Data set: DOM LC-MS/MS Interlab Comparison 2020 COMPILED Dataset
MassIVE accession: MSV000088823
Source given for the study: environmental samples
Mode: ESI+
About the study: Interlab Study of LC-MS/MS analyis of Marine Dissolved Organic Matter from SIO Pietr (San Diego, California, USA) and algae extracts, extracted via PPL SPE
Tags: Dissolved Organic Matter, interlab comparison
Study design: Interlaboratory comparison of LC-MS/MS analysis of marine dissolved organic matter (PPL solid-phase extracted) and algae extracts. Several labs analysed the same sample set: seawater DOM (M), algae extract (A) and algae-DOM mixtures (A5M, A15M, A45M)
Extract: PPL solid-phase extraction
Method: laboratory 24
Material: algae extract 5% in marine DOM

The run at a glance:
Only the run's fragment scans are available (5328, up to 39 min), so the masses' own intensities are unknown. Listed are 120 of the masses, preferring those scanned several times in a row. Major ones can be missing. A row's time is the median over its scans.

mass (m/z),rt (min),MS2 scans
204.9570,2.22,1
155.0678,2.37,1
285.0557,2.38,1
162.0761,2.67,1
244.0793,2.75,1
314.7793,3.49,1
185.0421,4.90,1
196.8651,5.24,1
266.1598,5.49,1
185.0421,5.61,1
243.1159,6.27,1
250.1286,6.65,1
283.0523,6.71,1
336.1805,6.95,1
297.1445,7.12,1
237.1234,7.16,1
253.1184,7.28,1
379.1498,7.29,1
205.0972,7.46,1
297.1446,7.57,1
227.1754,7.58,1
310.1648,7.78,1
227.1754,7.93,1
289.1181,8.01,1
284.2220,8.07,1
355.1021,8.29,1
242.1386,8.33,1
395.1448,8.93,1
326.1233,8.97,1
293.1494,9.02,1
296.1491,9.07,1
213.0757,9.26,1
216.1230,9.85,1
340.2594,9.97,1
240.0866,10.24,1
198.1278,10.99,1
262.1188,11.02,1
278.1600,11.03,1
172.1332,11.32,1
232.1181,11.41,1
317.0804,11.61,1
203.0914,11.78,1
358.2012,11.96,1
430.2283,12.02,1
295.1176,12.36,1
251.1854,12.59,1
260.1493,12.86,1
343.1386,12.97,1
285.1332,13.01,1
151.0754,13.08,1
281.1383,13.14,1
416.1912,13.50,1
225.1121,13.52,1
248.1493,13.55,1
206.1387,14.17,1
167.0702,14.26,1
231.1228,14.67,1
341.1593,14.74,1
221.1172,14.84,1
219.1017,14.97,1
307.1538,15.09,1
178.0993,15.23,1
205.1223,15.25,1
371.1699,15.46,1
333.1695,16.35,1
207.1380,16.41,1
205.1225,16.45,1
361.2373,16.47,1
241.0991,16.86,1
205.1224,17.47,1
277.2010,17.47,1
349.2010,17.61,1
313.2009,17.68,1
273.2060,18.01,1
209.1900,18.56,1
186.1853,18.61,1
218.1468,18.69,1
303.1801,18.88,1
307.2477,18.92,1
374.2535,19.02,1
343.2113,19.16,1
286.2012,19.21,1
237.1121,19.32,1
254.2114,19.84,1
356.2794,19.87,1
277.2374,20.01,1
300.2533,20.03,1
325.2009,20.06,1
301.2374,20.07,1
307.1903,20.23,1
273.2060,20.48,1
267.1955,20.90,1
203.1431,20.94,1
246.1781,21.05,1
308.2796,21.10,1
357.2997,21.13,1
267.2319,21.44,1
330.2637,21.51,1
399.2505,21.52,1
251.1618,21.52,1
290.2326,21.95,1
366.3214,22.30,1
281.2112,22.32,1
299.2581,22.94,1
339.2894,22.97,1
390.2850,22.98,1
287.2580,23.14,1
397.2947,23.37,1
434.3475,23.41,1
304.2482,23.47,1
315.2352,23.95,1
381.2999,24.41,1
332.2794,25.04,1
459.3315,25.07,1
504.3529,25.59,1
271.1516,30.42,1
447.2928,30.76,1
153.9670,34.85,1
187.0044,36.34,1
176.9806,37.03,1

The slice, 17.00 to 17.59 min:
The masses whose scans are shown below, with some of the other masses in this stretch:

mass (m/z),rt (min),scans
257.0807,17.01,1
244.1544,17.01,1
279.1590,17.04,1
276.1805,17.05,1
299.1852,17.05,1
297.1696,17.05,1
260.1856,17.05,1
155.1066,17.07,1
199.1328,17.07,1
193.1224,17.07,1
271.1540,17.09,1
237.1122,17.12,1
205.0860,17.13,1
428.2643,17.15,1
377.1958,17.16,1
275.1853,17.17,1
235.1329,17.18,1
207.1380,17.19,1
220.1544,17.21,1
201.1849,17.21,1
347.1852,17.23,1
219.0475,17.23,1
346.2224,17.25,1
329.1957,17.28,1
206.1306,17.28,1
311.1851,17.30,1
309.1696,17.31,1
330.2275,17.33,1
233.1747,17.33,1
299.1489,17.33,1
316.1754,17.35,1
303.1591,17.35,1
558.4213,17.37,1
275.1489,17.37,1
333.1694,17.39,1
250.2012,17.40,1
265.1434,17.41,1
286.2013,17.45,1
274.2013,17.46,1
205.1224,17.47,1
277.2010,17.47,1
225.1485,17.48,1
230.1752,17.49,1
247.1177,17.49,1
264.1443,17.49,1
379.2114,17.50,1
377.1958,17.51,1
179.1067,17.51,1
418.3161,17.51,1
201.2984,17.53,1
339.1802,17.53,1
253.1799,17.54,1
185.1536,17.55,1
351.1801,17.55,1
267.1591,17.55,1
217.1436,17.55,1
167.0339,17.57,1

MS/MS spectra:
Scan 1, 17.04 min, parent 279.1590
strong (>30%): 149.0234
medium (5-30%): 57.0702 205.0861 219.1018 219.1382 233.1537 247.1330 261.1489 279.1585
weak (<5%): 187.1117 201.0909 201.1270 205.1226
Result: Ion formula C16H23O4+; adduct and structure open. (p = 1.00). Class: Benzene and substituted derivatives.
Annotated peaks: m/z 57.0702 C4H9+; m/z 149.0234 C8H5O3+; m/z 187.1117 C13H15O+ (loss of C3H8O3); m/z 201.0909 C13H13O2+; m/z 201.1270 C14H17O+ (loss of C2H6O3); m/z 205.0861 C12H13O3+ (loss of C4H10O); m/z 205.1226 C13H17O2+ (loss of C3H6O2); m/z 219.1018 C13H15O3+ (loss of C3H8O); m/z 219.1382 C14H19O2+ (loss of C2H4O2); m/z 233.1537 C15H21O2+ (loss of CH2O2); m/z 247.1330 C15H19O3+ (loss of CH4O); m/z 261.1489 C16H21O3+ (loss of H2O); m/z 279.1585 C16H23O4+ (precursor)

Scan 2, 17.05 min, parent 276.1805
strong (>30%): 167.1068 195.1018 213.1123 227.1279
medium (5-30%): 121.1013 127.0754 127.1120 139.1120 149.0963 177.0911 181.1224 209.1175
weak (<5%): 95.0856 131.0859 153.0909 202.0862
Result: Ion formula C13H26NO5+; adduct and structure open. (p = 1.00).
Annotated peaks: m/z 95.0856 C7H11+; m/z 121.1013 C9H13+; m/z 127.0754 C7H11O2+; m/z 127.1120 C8H15O+; m/z 131.0859 C10H11+; m/z 139.1120 C9H15O+; m/z 149.0963 C10H13O+; m/z 167.1068 C10H15O2+; m/z 177.0911 C11H13O2+; m/z 181.1224 C11H17O2+; m/z 195.1018 C11H15O3+; m/z 209.1175 C12H17O3+; m/z 213.1123 C11H17O4+; m/z 227.1279 C12H19O4+

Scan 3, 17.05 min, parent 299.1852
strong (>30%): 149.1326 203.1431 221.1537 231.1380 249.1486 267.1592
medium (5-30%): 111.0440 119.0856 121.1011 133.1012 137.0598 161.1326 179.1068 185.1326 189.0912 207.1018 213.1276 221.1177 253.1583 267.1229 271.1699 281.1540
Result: Ion formula C16H27O5+; adduct and structure open. (p = 1.00).
Annotated peaks: m/z 111.0440 C6H7O2+; m/z 119.0856 C9H11+; m/z 121.1011 C9H13+; m/z 133.1012 C10H13+; m/z 137.0598 C8H9O2+; m/z 149.1326 C11H17+; m/z 161.1326 C12H17+; m/z 179.1068 C11H15O2+; m/z 185.1326 C14H17+; m/z 203.1431 C14H19O+; m/z 213.1276 C15H17O+; m/z 221.1177 C13H17O3+; m/z 221.1537 C14H21O2+ (loss of C2H6O3); m/z 231.1380 C15H19O2+; m/z 249.1486 C15H21O3+; m/z 267.1592 C15H23O4+ (loss of CH4O)

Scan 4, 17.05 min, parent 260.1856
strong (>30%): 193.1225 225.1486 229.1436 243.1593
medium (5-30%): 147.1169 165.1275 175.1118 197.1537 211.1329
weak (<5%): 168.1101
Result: Ion formula C13H26NO4+; adduct and structure open. (p = 1.00).
Annotated peaks: m/z 147.1169 C11H15+; m/z 165.1275 C11H17O+; m/z 175.1118 C12H15O+; m/z 193.1225 C12H17O2+; m/z 197.1537 C12H21O2+ (loss of CH5NO2); m/z 211.1329 C12H19O3+; m/z 225.1486 C13H21O3+ (loss of H2O + NH3); m/z 229.1436 C12H21O4+ (loss of CH5N); m/z 243.1593 C13H23O4+ (loss of NH3)

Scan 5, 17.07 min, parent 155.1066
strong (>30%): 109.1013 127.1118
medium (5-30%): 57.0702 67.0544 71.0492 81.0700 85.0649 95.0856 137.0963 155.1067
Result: Ion formula C9H15O2+; adduct and structure open. (p = 1.00).
Annotated peaks: m/z 57.0702 C4H9+ (loss of C5H6O2); m/z 67.0544 C5H7+ (loss of C4H8O2); m/z 71.0492 C4H7O+ (loss of C5H8O); m/z 81.0700 C6H9+ (loss of C3H6O2); m/z 85.0649 C5H9O+ (loss of C4H6O); m/z 95.0856 C7H11+ (loss of C2H4O2); m/z 109.1013 C8H13+ (loss of CH2O2); m/z 127.1118 C8H15O+ (loss of CO); m/z 137.0963 C9H13O+ (loss of H2O); m/z 155.1067 C9H15O2+ (precursor)

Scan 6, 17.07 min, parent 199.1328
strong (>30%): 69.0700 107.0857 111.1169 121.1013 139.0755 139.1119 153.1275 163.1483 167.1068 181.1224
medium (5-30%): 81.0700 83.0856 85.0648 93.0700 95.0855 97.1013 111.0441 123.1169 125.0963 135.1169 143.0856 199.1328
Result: Ion formula C11H19O3+; adduct and structure open. (p = 1.00).
Annotated peaks: m/z 69.0700 C5H9+; m/z 81.0700 C6H9+; m/z 83.0856 C6H11+; m/z 85.0648 C5H9O+; m/z 93.0700 C7H9+; m/z 95.0855 C7H11+; m/z 97.1013 C7H13+; m/z 107.0857 C8H11+ (loss of C3H8O3); m/z 111.0441 C6H7O2+ (loss of C5H12O); m/z 111.1169 C8H15+ (loss of C3H4O3); m/z 121.1013 C9H13+ (loss of C2H6O3); m/z 123.1169 C9H15+ (loss of C2H4O3); m/z 125.0963 C8H13O+ (loss of C3H6O2); m/z 135.1169 C10H15+ (loss of CH2O2 + H2O); m/z 139.0755 C8H11O2+ (loss of C3H8O); m/z 139.1119 C9H15O+ (loss of C2H4O2); m/z 153.1275 C10H17O+ (loss of CH2O2); m/z 167.1068 C10H15O2+ (loss of CH4O); m/z 181.1224 C11H17O2+ (loss of H2O); m/z 199.1328 C11H19O3+ (precursor)

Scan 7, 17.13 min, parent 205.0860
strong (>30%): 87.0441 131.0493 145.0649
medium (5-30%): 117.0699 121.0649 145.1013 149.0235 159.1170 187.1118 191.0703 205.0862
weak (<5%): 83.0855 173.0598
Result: Ion formula C12H13O3+; adduct and structure open. (p = 1.00).
Annotated peaks: m/z 87.0441 C4H7O2+; m/z 117.0699 C9H9+ (loss of C3H4O3); m/z 121.0649 C8H9O+ (loss of C4H4O2); m/z 131.0493 C9H7O+ (loss of C3H6O2); m/z 145.0649 C10H9O+ (loss of C2H4O2); m/z 149.0235 C8H5O3+ (loss of C4H8); m/z 173.0598 C11H9O2+ (loss of CH4O); m/z 191.0703 C11H11O3+ (loss of CH2); m/z 205.0862 C12H13O3+ (precursor)

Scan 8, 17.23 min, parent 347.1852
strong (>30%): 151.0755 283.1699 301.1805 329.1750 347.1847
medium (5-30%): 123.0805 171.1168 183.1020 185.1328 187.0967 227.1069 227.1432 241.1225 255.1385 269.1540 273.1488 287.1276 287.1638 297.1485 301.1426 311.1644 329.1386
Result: Ion formula C20H27O5+; adduct and structure open. (p = 0.99).
Annotated peaks: m/z 123.0805 C8H11O+; m/z 151.0755 C9H11O2+; m/z 171.1168 C13H15+; m/z 183.1020 C10H15O3+; m/z 185.1328 C14H17+; m/z 187.0967 C9H15O4+; m/z 227.1069 C15H15O2+; m/z 227.1432 C16H19O+; m/z 241.1225 C16H17O2+; m/z 255.1385 C17H19O2+ (loss of C3H8O3); m/z 269.1540 C18H21O2+ (loss of C2H6O3); m/z 273.1488 C17H21O3+ (loss of C3H6O2); m/z 283.1699 C19H23O2+ (loss of CH2O2 + H2O); m/z 287.1276 C17H19O4+ (loss of C3H8O); m/z 287.1638 C18H23O3+ (loss of C2H4O2); m/z 297.1485 C19H21O3+; m/z 301.1805 C19H25O3+ (loss of CH2O2); m/z 311.1644 C20H23O3+ (loss of 2 H2O); m/z 329.1750 C20H25O4+ (loss of H2O); m/z 347.1847 C20H27O5+ (precursor)

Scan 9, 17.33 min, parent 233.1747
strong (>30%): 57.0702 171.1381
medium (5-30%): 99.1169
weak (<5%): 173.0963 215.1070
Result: C12H25O4+; most likely C12H24O4 as [M+H]+. No structure assigned. (p = 1.00).
Annotated peaks: m/z 57.0702 C4H9+; m/z 99.1169 C7H15+; m/z 171.1381 C10H19O2+ (loss of C2H6O2)

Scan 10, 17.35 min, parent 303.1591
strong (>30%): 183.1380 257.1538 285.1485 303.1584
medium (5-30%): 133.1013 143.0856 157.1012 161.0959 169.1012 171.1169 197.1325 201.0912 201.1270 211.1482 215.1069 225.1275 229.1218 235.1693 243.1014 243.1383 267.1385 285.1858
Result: Ion formula C18H23O4+; adduct and structure open. (p = 0.99).
Annotated peaks: m/z 133.1013 C10H13+; m/z 143.0856 C11H11+; m/z 157.1012 C12H13+; m/z 161.0959 C11H13O+; m/z 169.1012 C13H13+; m/z 171.1169 C13H15+; m/z 183.1380 C11H19O2+; m/z 197.1325 C15H17+; m/z 201.0912 C13H13O2+; m/z 201.1270 C14H17O+; m/z 211.1482 C16H19+ (loss of C2H4O4); m/z 215.1069 C14H15O2+ (loss of C4H8O2); m/z 225.1275 C16H17O+ (loss of C2H6O3); m/z 229.1218 C15H17O2+ (loss of C3H6O2); m/z 243.1014 C15H15O3+ (loss of C3H8O); m/z 243.1383 C16H19O2+ (loss of C2H4O2); m/z 257.1538 C17H21O2+ (loss of CH2O2); m/z 267.1385 C18H19O2+ (loss of 2 H2O); m/z 285.1485 C18H21O3+ (loss of H2O); m/z 303.1584 C18H23O4+ (precursor)

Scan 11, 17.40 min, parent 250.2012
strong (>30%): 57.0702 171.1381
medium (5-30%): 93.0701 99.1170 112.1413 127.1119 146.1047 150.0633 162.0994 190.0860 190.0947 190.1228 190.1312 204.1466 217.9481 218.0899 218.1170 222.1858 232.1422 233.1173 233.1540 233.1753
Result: Elutes with scan 9, and the two masses fit one molecule, C12H24O4, as [M+H]+ there and [M+NH4]+ here. That would make the ion C12H28NO4+.
Annotated peaks: m/z 57.0702 C4H9+; m/z 93.0701 C7H9+; m/z 99.1170 C7H15+; m/z 127.1119 C8H15O+; m/z 171.1381 C10H19O2+; m/z 233.1753 C12H25O4+ (loss of NH3)

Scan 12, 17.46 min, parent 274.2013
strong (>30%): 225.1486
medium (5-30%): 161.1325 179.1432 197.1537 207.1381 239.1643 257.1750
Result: C14H28NO4+; most likely C14H24O4 as [M+NH4]+. No structure assigned. (p = 0.96).
Annotated peaks: m/z 161.1325 C12H17+; m/z 179.1432 C12H19O+; m/z 197.1537 C12H21O2+ (loss of C2H7NO2); m/z 207.1381 C13H19O2+; m/z 225.1486 C13H21O3+; m/z 239.1643 C14H23O3+ (loss of H2O + NH3); m/z 257.1750 C14H25O4+ (loss of NH3)

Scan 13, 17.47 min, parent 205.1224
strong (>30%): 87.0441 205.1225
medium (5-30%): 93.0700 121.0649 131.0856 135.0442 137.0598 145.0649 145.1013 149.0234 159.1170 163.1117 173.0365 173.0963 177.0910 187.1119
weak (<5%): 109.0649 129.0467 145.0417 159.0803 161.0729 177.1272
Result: Ion formula C13H17O2+; adduct and structure open. (p = 0.99).
Annotated peaks: m/z 87.0441 C4H7O2+; m/z 93.0700 C7H9+; m/z 109.0649 C7H9O+ (loss of C6H8O); m/z 121.0649 C8H9O+ (loss of C5H8O); m/z 131.0856 C10H11+ (loss of C3H6O2); m/z 135.0442 C8H7O2+ (loss of C5H10); m/z 137.0598 C8H9O2+ (loss of C5H8); m/z 145.0649 C10H9O+ (loss of C3H8O); m/z 145.1013 C11H13+ (loss of C2H4O2); m/z 159.0803 C11H11O+ (loss of C2H6O); m/z 159.1170 C12H15+ (loss of CH2O2); m/z 163.1117 C11H15O+ (loss of C2H2O); m/z 173.0963 C12H13O+ (loss of CH4O); m/z 177.0910 C11H13O2+ (loss of C2H4); m/z 177.1272 C12H17O+ (loss of CO); m/z 187.1119 C13H15O+ (loss of H2O); m/z 205.1225 C13H17O2+ (precursor)

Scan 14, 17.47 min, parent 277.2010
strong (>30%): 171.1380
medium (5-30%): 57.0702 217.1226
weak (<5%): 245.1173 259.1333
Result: C14H29O5+; most likely C14H28O5 as [M+H]+. No structure assigned. (p = 0.96).
Annotated peaks: m/z 57.0702 C4H9+; m/z 171.1380 C10H19O2+
Possible structures for C14H28O5 [M+H]+ (probability): 2-[2-(2-hydroxyethoxy)ethoxy]ethyl octanoate, CCCCCCCC(=O)OCCOCCOCCO: 0.18; something else: 0.82

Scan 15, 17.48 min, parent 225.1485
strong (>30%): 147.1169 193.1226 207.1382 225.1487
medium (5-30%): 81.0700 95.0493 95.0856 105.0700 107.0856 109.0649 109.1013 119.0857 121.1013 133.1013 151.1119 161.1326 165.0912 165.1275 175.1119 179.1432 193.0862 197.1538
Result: Ion formula C13H21O3+; adduct and structure open. (p = 1.00).
Annotated peaks: m/z 81.0700 C6H9+; m/z 95.0493 C6H7O+; m/z 95.0856 C7H11+; m/z 105.0700 C8H9+; m/z 107.0856 C8H11+; m/z 109.0649 C7H9O+; m/z 109.1013 C8H13+; m/z 119.0857 C9H11+; m/z 121.1013 C9H13+; m/z 133.1013 C10H13+ (loss of C3H8O3); m/z 147.1169 C11H15+ (loss of C2H6O3); m/z 151.1119 C10H15O+ (loss of C3H6O2); m/z 161.1326 C12H17+ (loss of CH2O2 + H2O); m/z 165.0912 C10H13O2+ (loss of C3H8O); m/z 165.1275 C11H17O+ (loss of C2H4O2); m/z 175.1119 C12H15O+; m/z 179.1432 C12H19O+ (loss of CH2O2); m/z 193.1226 C12H17O2+ (loss of CH4O); m/z 197.1538 C12H21O2+ (loss of CO); m/z 207.1382 C13H19O2+ (loss of H2O); m/z 225.1487 C13H21O3+ (precursor)

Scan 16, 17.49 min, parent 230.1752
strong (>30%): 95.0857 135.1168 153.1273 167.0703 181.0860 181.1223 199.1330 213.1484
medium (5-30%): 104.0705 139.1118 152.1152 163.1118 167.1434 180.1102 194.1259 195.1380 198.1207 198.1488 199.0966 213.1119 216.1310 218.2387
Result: Ion formula C12H24NO3+; adduct and structure open. (p = 1.00).
Annotated peaks: m/z 95.0857 C7H11+; m/z 135.1168 C10H15+; m/z 139.1118 C9H15O+ (loss of C3H9NO2); m/z 153.1273 C10H17O+ (loss of C2H7NO2); m/z 163.1118 C11H15O+; m/z 167.1434 C11H19O+ (loss of CH5NO2); m/z 181.1223 C11H17O2+; m/z 195.1380 C12H19O2+ (loss of H2O + NH3); m/z 198.1488 C11H20NO2+ (loss of CH4O); m/z 199.1330 C11H19O3+ (loss of CH5N); m/z 213.1484 C12H21O3+ (loss of NH3)

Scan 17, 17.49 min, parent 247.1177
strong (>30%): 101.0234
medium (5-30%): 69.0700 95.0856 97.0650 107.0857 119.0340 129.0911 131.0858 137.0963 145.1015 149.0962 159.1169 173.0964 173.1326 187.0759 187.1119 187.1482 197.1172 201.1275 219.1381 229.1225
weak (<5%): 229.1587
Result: C11H19O6+; most likely C11H18O6 as [M+H]+. No structure assigned. (p = 0.91).
Annotated peaks: m/z 69.0700 C5H9+; m/z 95.0856 C7H11+; m/z 97.0650 C6H9O+; m/z 101.0234 C4H5O3+; m/z 107.0857 C8H11+; m/z 119.0340 C4H7O4+; m/z 129.0911 C7H13O2+; m/z 131.0858 C10H11+; m/z 137.0963 C9H13O+; m/z 149.0962 C10H13O+

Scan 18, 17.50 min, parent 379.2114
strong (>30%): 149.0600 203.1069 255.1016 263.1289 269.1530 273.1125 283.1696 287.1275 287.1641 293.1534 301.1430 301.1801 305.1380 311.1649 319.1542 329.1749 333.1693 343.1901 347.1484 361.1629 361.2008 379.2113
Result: Ion formula C21H31O6+; adduct and structure open. (p = 0.99).
Annotated peaks: m/z 149.0600 C9H9O2+; m/z 203.1069 C13H15O2+; m/z 263.1289 C15H19O4+; m/z 269.1530 C18H21O2+; m/z 283.1696 C19H23O2+; m/z 287.1641 C18H23O3+ (loss of C3H8O3); m/z 293.1534 C20H21O2+; m/z 301.1430 C18H21O4+; m/z 301.1801 C19H25O3+ (loss of C2H6O3); m/z 305.1380 C17H21O5+ (loss of C4H10O); m/z 311.1649 C20H23O3+; m/z 319.1542 C18H23O5+ (loss of C3H8O); m/z 329.1749 C20H25O4+; m/z 333.1693 C19H25O5+ (loss of C2H6O); m/z 343.1901 C21H27O4+ (loss of 2 H2O); m/z 361.2008 C21H29O5+ (loss of H2O); m/z 379.2113 C21H31O6+ (precursor)

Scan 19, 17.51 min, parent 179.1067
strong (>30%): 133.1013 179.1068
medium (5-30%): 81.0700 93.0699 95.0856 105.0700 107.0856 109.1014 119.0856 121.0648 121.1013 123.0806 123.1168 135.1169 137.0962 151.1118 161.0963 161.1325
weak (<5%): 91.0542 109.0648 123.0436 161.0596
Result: Ion formula C11H15O2+; adduct and structure open. (p = 1.00).
Annotated peaks: m/z 81.0700 C6H9+ (loss of C5H6O2); m/z 91.0542 C7H7+ (loss of C4H8O2); m/z 93.0699 C7H9+ (loss of C4H6O2); m/z 95.0856 C7H11+ (loss of C4H4O2); m/z 105.0700 C8H9+ (loss of C3H6O2); m/z 107.0856 C8H11+ (loss of C3H4O2); m/z 109.0648 C7H9O+ (loss of C4H6O); m/z 109.1014 C8H13+ (loss of C3H2O2); m/z 119.0856 C9H11+ (loss of C2H4O2); m/z 121.0648 C8H9O+ (loss of C3H6O); m/z 121.1013 C9H13+ (loss of C2H2O2); m/z 123.0436 C7H7O2+ (loss of C4H8); m/z 123.0806 C8H11O+ (loss of C3H4O); m/z 123.1168 C9H15+ (loss of C2O2); m/z 133.1013 C10H13+ (loss of CH2O2); m/z 135.1169 C10H15+ (loss of CO2); m/z 137.0962 C9H13O+ (loss of C2H2O); m/z 151.1118 C10H15O+ (loss of CO); m/z 161.0963 C11H13O+ (loss of H2O); m/z 179.1068 C11H15O2+ (precursor)

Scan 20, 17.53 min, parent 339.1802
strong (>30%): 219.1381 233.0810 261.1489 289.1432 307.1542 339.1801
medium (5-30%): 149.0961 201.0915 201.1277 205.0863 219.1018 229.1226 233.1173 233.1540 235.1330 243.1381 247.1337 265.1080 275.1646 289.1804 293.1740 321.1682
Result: C18H27O6+; most likely C18H26O6 as [M+H]+. No structure assigned. (p = 0.95).
Annotated peaks: m/z 149.0961 C10H13O+; m/z 201.1277 C14H17O+; m/z 205.0863 C12H13O3+; m/z 219.1018 C13H15O3+; m/z 219.1381 C14H19O2+; m/z 229.1226 C15H17O2+; m/z 233.1173 C14H17O3+; m/z 233.1540 C15H21O2+; m/z 235.1330 C14H19O3+; m/z 243.1381 C16H19O2+; m/z 247.1337 C15H19O3+ (loss of C3H8O3); m/z 261.1489 C16H21O3+ (loss of C2H6O3); m/z 265.1080 C14H17O5+ (loss of C4H10O); m/z 275.1646 C17H23O3+ (loss of CH2O2 + H2O); m/z 289.1432 C17H21O4+; m/z 293.1740 C17H25O4+ (loss of CH2O2); m/z 307.1542 C17H23O5+ (loss of CH4O); m/z 339.1801 C18H27O6+ (precursor)

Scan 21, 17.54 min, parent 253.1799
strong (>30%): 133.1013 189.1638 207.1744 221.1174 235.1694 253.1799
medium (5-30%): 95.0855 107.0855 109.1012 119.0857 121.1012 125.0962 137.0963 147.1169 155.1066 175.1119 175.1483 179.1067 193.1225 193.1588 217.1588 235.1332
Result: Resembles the [M+H]+ spectrum of parthenolide (C=C1C(=O)OC2C1CCC(C)=CCCC1(C)OC21, m/z 249.1485); the precursor differs by +H4. That gives C15H24O3 ([M+H]+). Treat the relationship as a lead only.
Annotated peaks: m/z 95.0855 C7H11+; m/z 107.0855 C8H11+; m/z 109.1012 C8H13+; m/z 119.0857 C9H11+; m/z 121.1012 C9H13+; m/z 125.0962 C8H13O+; m/z 133.1013 C10H13+; m/z 137.0963 C9H13O+; m/z 147.1169 C11H15+; m/z 155.1066 C9H15O2+ (loss of C6H10O); m/z 175.1119 C12H15O+; m/z 175.1483 C13H19+ (loss of C2H6O3); m/z 179.1067 C11H15O2+ (loss of C4H10O); m/z 189.1638 C14H21+ (loss of CH2O2 + H2O); m/z 193.1225 C12H17O2+ (loss of C3H8O); m/z 193.1588 C13H21O+ (loss of C2H4O2); m/z 207.1744 C14H23O+ (loss of CH2O2); m/z 217.1588 C15H21O+ (loss of 2 H2O); m/z 235.1694 C15H23O2+ (loss of H2O); m/z 253.1799 C15H25O3+ (precursor)

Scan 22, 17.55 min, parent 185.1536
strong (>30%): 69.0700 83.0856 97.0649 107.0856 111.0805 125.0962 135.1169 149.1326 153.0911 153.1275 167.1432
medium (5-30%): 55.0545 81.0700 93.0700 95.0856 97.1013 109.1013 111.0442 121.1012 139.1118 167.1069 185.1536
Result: Ion formula C11H21O2+; adduct and structure open. (p = 1.00).
Annotated peaks: m/z 55.0545 C4H7+; m/z 69.0700 C5H9+; m/z 81.0700 C6H9+; m/z 83.0856 C6H11+; m/z 93.0700 C7H9+; m/z 95.0856 C7H11+ (loss of C4H10O2); m/z 97.0649 C6H9O+ (loss of C5H12O); m/z 97.1013 C7H13+ (loss of C4H8O2); m/z 107.0856 C8H11+; m/z 109.1013 C8H13+ (loss of C3H8O2); m/z 111.0805 C7H11O+ (loss of C4H10O); m/z 121.1012 C9H13+; m/z 125.0962 C8H13O+ (loss of C3H8O); m/z 135.1169 C10H15+; m/z 139.1118 C9H15O+ (loss of C2H6O); m/z 149.1326 C11H17+ (loss of 2 H2O); m/z 153.1275 C10H17O+ (loss of CH4O); m/z 167.1432 C11H19O+ (loss of H2O); m/z 185.1536 C11H21O2+ (precursor)

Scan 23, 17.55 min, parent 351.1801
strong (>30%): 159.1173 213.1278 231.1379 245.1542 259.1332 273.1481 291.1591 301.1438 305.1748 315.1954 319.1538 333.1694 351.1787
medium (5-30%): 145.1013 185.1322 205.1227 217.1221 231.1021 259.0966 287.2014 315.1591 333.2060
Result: C19H27O6+; most likely C19H26O6 as [M+H]+. No structure assigned. (p = 0.85).
Annotated peaks: m/z 145.1013 C11H13+; m/z 159.1173 C12H15+; m/z 185.1322 C14H17+; m/z 205.1227 C13H17O2+; m/z 213.1278 C15H17O+; m/z 217.1221 C14H17O2+; m/z 231.1021 C14H15O3+; m/z 231.1379 C15H19O2+; m/z 245.1542 C16H21O2+; m/z 259.1332 C16H19O3+ (loss of C3H8O3); m/z 273.1481 C17H21O3+ (loss of C2H6O3); m/z 291.1591 C17H23O4+ (loss of C2H4O2); m/z 301.1438 C18H21O4+; m/z 305.1748 C18H25O4+ (loss of CH2O2); m/z 315.1591 C19H23O4+ (loss of 2 H2O); m/z 319.1538 C18H23O5+ (loss of CH4O); m/z 333.1694 C19H25O5+ (loss of H2O); m/z 351.1787 C19H27O6+ (precursor)

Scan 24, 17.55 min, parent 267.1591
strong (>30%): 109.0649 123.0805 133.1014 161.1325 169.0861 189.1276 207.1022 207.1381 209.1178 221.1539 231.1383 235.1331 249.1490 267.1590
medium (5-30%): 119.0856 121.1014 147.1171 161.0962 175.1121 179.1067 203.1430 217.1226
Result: Level 3: related to the [M+H]+ ion of parthenolide, C=C1C(=O)OC2C1CCC(C)=CCCC1(C)OC21, with +H2O (+18.0106 Da). That gives C15H23O4+. The link is tentative.
Annotated peaks: m/z 109.0649 C7H9O+; m/z 119.0856 C9H11+; m/z 121.1014 C9H13+; m/z 123.0805 C8H11O+; m/z 133.1014 C10H13+; m/z 147.1171 C11H15+; m/z 161.0962 C11H13O+; m/z 161.1325 C12H17+; m/z 169.0861 C9H13O3+ (loss of C6H10O); m/z 175.1121 C12H15O+ (loss of C3H8O3); m/z 179.1067 C11H15O2+ (loss of C4H8O2); m/z 189.1276 C13H17O+ (loss of C2H6O3); m/z 203.1430 C14H19O+ (loss of CH2O2 + H2O); m/z 207.1022 C12H15O3+ (loss of C3H8O); m/z 207.1381 C13H19O2+ (loss of C2H4O2); m/z 209.1178 C12H17O3+ (loss of C3H6O); m/z 221.1539 C14H21O2+ (loss of CH2O2); m/z 231.1383 C15H19O2+ (loss of 2 H2O); m/z 249.1490 C15H21O3+ (loss of H2O); m/z 267.1590 C15H23O4+ (precursor)

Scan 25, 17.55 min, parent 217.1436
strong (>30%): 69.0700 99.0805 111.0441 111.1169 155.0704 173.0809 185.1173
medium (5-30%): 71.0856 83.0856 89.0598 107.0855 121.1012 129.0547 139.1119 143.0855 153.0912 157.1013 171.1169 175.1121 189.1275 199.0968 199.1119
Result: C11H21O4+; most likely C11H20O4 as [M+H]+. No structure assigned. (p = 0.94).
Annotated peaks: m/z 69.0700 C5H9+; m/z 71.0856 C5H11+; m/z 83.0856 C6H11+; m/z 89.0598 C4H9O2+; m/z 99.0805 C6H11O+; m/z 107.0855 C8H11+; m/z 111.0441 C6H7O2+; m/z 111.1169 C8H15+; m/z 121.1012 C9H13+; m/z 129.0547 C6H9O3+ (loss of C5H12O); m/z 139.1119 C9H15O+ (loss of C2H6O3); m/z 153.0912 C9H13O2+; m/z 155.0704 C8H11O3+; m/z 173.0809 C8H13O4+ (loss of C3H8); m/z 185.1173 C10H17O3+ (loss of CH4O)

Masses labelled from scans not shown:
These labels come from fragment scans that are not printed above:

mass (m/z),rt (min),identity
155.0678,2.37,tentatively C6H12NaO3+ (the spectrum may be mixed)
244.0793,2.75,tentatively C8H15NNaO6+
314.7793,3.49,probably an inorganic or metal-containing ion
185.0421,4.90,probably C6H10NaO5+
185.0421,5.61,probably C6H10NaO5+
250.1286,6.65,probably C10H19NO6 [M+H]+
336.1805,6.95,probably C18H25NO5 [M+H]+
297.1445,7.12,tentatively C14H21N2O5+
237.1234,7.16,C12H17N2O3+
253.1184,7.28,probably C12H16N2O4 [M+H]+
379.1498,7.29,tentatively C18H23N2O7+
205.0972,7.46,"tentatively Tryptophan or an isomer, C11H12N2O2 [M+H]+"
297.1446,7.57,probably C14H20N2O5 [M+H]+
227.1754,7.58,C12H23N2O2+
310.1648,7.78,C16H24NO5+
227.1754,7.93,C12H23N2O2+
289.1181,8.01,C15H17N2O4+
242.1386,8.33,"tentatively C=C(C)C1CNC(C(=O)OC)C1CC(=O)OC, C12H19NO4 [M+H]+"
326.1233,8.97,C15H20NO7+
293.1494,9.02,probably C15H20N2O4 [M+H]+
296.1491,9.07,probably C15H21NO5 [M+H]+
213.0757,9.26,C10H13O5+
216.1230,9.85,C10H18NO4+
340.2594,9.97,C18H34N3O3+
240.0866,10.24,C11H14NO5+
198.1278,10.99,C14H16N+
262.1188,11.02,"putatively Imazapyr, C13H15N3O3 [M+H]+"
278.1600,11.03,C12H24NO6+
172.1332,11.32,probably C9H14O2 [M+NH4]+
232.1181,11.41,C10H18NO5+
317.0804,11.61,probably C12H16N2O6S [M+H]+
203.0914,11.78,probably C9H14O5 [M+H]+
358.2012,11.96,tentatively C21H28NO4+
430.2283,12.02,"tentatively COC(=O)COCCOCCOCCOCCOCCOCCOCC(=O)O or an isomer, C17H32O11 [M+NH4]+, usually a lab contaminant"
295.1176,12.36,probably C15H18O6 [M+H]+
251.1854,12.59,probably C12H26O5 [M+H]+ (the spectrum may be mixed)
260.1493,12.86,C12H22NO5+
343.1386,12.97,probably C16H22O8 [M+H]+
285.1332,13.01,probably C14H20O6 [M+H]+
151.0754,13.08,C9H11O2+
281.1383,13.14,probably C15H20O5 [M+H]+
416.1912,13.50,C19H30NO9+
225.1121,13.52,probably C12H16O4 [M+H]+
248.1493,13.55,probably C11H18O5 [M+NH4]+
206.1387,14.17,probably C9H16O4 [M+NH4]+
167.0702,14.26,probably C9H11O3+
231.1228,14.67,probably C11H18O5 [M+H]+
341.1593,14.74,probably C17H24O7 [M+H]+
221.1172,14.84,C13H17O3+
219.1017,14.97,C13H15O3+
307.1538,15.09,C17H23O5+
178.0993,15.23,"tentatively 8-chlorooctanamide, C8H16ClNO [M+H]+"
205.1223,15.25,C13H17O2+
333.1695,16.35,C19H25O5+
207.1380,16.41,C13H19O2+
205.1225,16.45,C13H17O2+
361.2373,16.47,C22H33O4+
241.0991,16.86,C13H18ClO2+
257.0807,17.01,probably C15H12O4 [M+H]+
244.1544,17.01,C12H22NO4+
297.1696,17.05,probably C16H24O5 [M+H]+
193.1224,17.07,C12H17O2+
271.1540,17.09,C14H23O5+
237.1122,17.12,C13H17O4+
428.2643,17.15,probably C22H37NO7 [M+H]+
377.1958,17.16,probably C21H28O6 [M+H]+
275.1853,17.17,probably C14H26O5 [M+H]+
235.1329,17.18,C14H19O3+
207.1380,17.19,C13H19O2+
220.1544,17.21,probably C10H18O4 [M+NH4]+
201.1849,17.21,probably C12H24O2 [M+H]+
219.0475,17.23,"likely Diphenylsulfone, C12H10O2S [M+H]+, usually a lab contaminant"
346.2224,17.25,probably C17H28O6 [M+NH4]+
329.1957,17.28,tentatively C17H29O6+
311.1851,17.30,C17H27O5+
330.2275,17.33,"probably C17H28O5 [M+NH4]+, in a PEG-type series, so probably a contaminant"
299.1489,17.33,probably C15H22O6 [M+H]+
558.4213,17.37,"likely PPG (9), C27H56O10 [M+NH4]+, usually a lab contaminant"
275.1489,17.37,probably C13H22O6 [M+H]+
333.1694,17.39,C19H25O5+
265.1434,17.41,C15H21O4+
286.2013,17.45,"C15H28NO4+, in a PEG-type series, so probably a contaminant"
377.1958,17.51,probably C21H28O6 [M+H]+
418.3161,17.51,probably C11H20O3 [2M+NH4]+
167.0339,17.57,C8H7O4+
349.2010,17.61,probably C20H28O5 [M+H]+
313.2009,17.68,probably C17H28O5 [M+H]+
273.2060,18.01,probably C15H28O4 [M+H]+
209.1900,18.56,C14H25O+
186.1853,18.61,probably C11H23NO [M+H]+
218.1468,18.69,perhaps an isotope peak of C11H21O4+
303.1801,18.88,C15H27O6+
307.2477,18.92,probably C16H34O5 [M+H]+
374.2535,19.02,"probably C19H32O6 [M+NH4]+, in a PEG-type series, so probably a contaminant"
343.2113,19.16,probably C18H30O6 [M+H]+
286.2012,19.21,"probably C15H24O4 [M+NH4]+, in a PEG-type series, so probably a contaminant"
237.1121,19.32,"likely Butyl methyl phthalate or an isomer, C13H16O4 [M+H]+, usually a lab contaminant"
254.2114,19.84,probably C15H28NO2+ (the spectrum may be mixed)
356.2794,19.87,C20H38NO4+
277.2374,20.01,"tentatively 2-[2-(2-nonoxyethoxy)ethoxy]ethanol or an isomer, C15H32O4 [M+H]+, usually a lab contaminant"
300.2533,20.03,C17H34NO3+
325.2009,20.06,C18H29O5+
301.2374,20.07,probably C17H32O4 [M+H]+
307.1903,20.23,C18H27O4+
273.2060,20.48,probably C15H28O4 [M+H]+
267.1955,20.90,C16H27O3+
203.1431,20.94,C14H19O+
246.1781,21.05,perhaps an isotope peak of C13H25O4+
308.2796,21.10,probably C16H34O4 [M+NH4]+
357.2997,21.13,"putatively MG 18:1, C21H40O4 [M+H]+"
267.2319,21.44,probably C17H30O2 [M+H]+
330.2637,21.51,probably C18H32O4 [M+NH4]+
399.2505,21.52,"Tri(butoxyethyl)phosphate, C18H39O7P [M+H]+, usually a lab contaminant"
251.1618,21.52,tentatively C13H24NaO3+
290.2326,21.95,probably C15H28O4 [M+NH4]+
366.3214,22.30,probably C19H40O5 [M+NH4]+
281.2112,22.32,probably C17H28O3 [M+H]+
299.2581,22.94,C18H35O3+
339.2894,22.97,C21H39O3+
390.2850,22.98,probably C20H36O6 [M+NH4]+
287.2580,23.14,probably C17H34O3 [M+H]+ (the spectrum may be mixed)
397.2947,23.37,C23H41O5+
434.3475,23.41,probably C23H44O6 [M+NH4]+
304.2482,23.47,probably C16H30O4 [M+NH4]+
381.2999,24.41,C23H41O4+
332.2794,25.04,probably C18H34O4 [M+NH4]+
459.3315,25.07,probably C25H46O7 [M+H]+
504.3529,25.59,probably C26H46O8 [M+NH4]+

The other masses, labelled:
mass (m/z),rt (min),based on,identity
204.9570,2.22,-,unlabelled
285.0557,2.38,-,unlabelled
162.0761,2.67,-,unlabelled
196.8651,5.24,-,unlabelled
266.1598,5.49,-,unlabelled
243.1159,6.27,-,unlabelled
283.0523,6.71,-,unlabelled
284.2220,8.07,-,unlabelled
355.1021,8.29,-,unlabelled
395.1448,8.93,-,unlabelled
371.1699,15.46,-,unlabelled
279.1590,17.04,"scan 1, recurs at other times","C16H23O4+ (perhaps background, or a peak's tail)"
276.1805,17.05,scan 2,C13H26NO5+
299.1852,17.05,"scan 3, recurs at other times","C16H27O5+ (perhaps background, or a peak's tail)"
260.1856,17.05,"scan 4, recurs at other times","C13H26NO4+ (perhaps background, or a peak's tail)"
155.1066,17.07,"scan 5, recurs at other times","C9H15O2+ (perhaps background, or a peak's tail)"
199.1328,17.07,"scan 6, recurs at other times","C11H19O3+ (perhaps background, or a peak's tail)"
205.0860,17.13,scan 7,C12H13O3+
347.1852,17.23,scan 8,C20H27O5+
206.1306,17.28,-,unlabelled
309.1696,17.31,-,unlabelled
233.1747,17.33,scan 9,probably C12H24O4 [M+H]+
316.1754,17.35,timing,probably [M+NH4]+ of the molecule that gives 299.1489 (C15H22O6)
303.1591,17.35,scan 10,C18H23O4+
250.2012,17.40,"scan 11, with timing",probably [M+NH4]+ of the molecule that gives 233.1747 (C12H24O4)
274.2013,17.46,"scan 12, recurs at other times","probably C14H24O4 [M+NH4]+ (perhaps background, or a peak's tail)"
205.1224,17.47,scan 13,C13H17O2+
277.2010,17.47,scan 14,probably C14H28O5 [M+H]+
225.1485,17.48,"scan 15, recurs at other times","C13H21O3+ (perhaps background, or a peak's tail)"
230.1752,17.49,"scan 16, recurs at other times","C12H24NO3+ (perhaps background, or a peak's tail)"
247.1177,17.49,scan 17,probably C11H18O6 [M+H]+
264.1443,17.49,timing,probably [M+NH4]+ of the molecule that gives 247.1177 (C11H18O6)
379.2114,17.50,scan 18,C21H31O6+
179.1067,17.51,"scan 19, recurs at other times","C11H15O2+ (perhaps background, or a peak's tail)"
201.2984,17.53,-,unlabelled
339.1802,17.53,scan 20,probably C18H26O6 [M+H]+
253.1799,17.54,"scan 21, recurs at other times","probably C15H24O3 [M+H]+ (perhaps background, or a peak's tail)"
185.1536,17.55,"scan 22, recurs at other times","C11H21O2+ (perhaps background, or a peak's tail)"
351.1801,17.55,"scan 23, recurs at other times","probably C19H26O6 [M+H]+ (perhaps background, or a peak's tail)"
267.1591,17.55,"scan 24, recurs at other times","C15H23O4+ (perhaps background, or a peak's tail)"
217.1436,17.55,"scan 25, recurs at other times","probably C11H20O4 [M+H]+ (perhaps background, or a peak's tail)"
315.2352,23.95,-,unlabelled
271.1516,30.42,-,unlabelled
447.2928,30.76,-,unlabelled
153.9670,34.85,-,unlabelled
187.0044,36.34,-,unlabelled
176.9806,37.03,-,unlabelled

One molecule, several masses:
- At 17.33 min, 2 masses probably come from one molecule, C12H24O4: 233.1747 [M+H]+ and 250.2012 [M+NH4]+.
- At 17.33 min, 2 masses probably come from one molecule, C15H22O6: 299.1489 [M+H]+ and 316.1754 [M+NH4]+.
- At 17.49 min, 2 masses probably come from one molecule, C11H18O6: 247.1177 [M+H]+ and 264.1443 [M+NH4]+.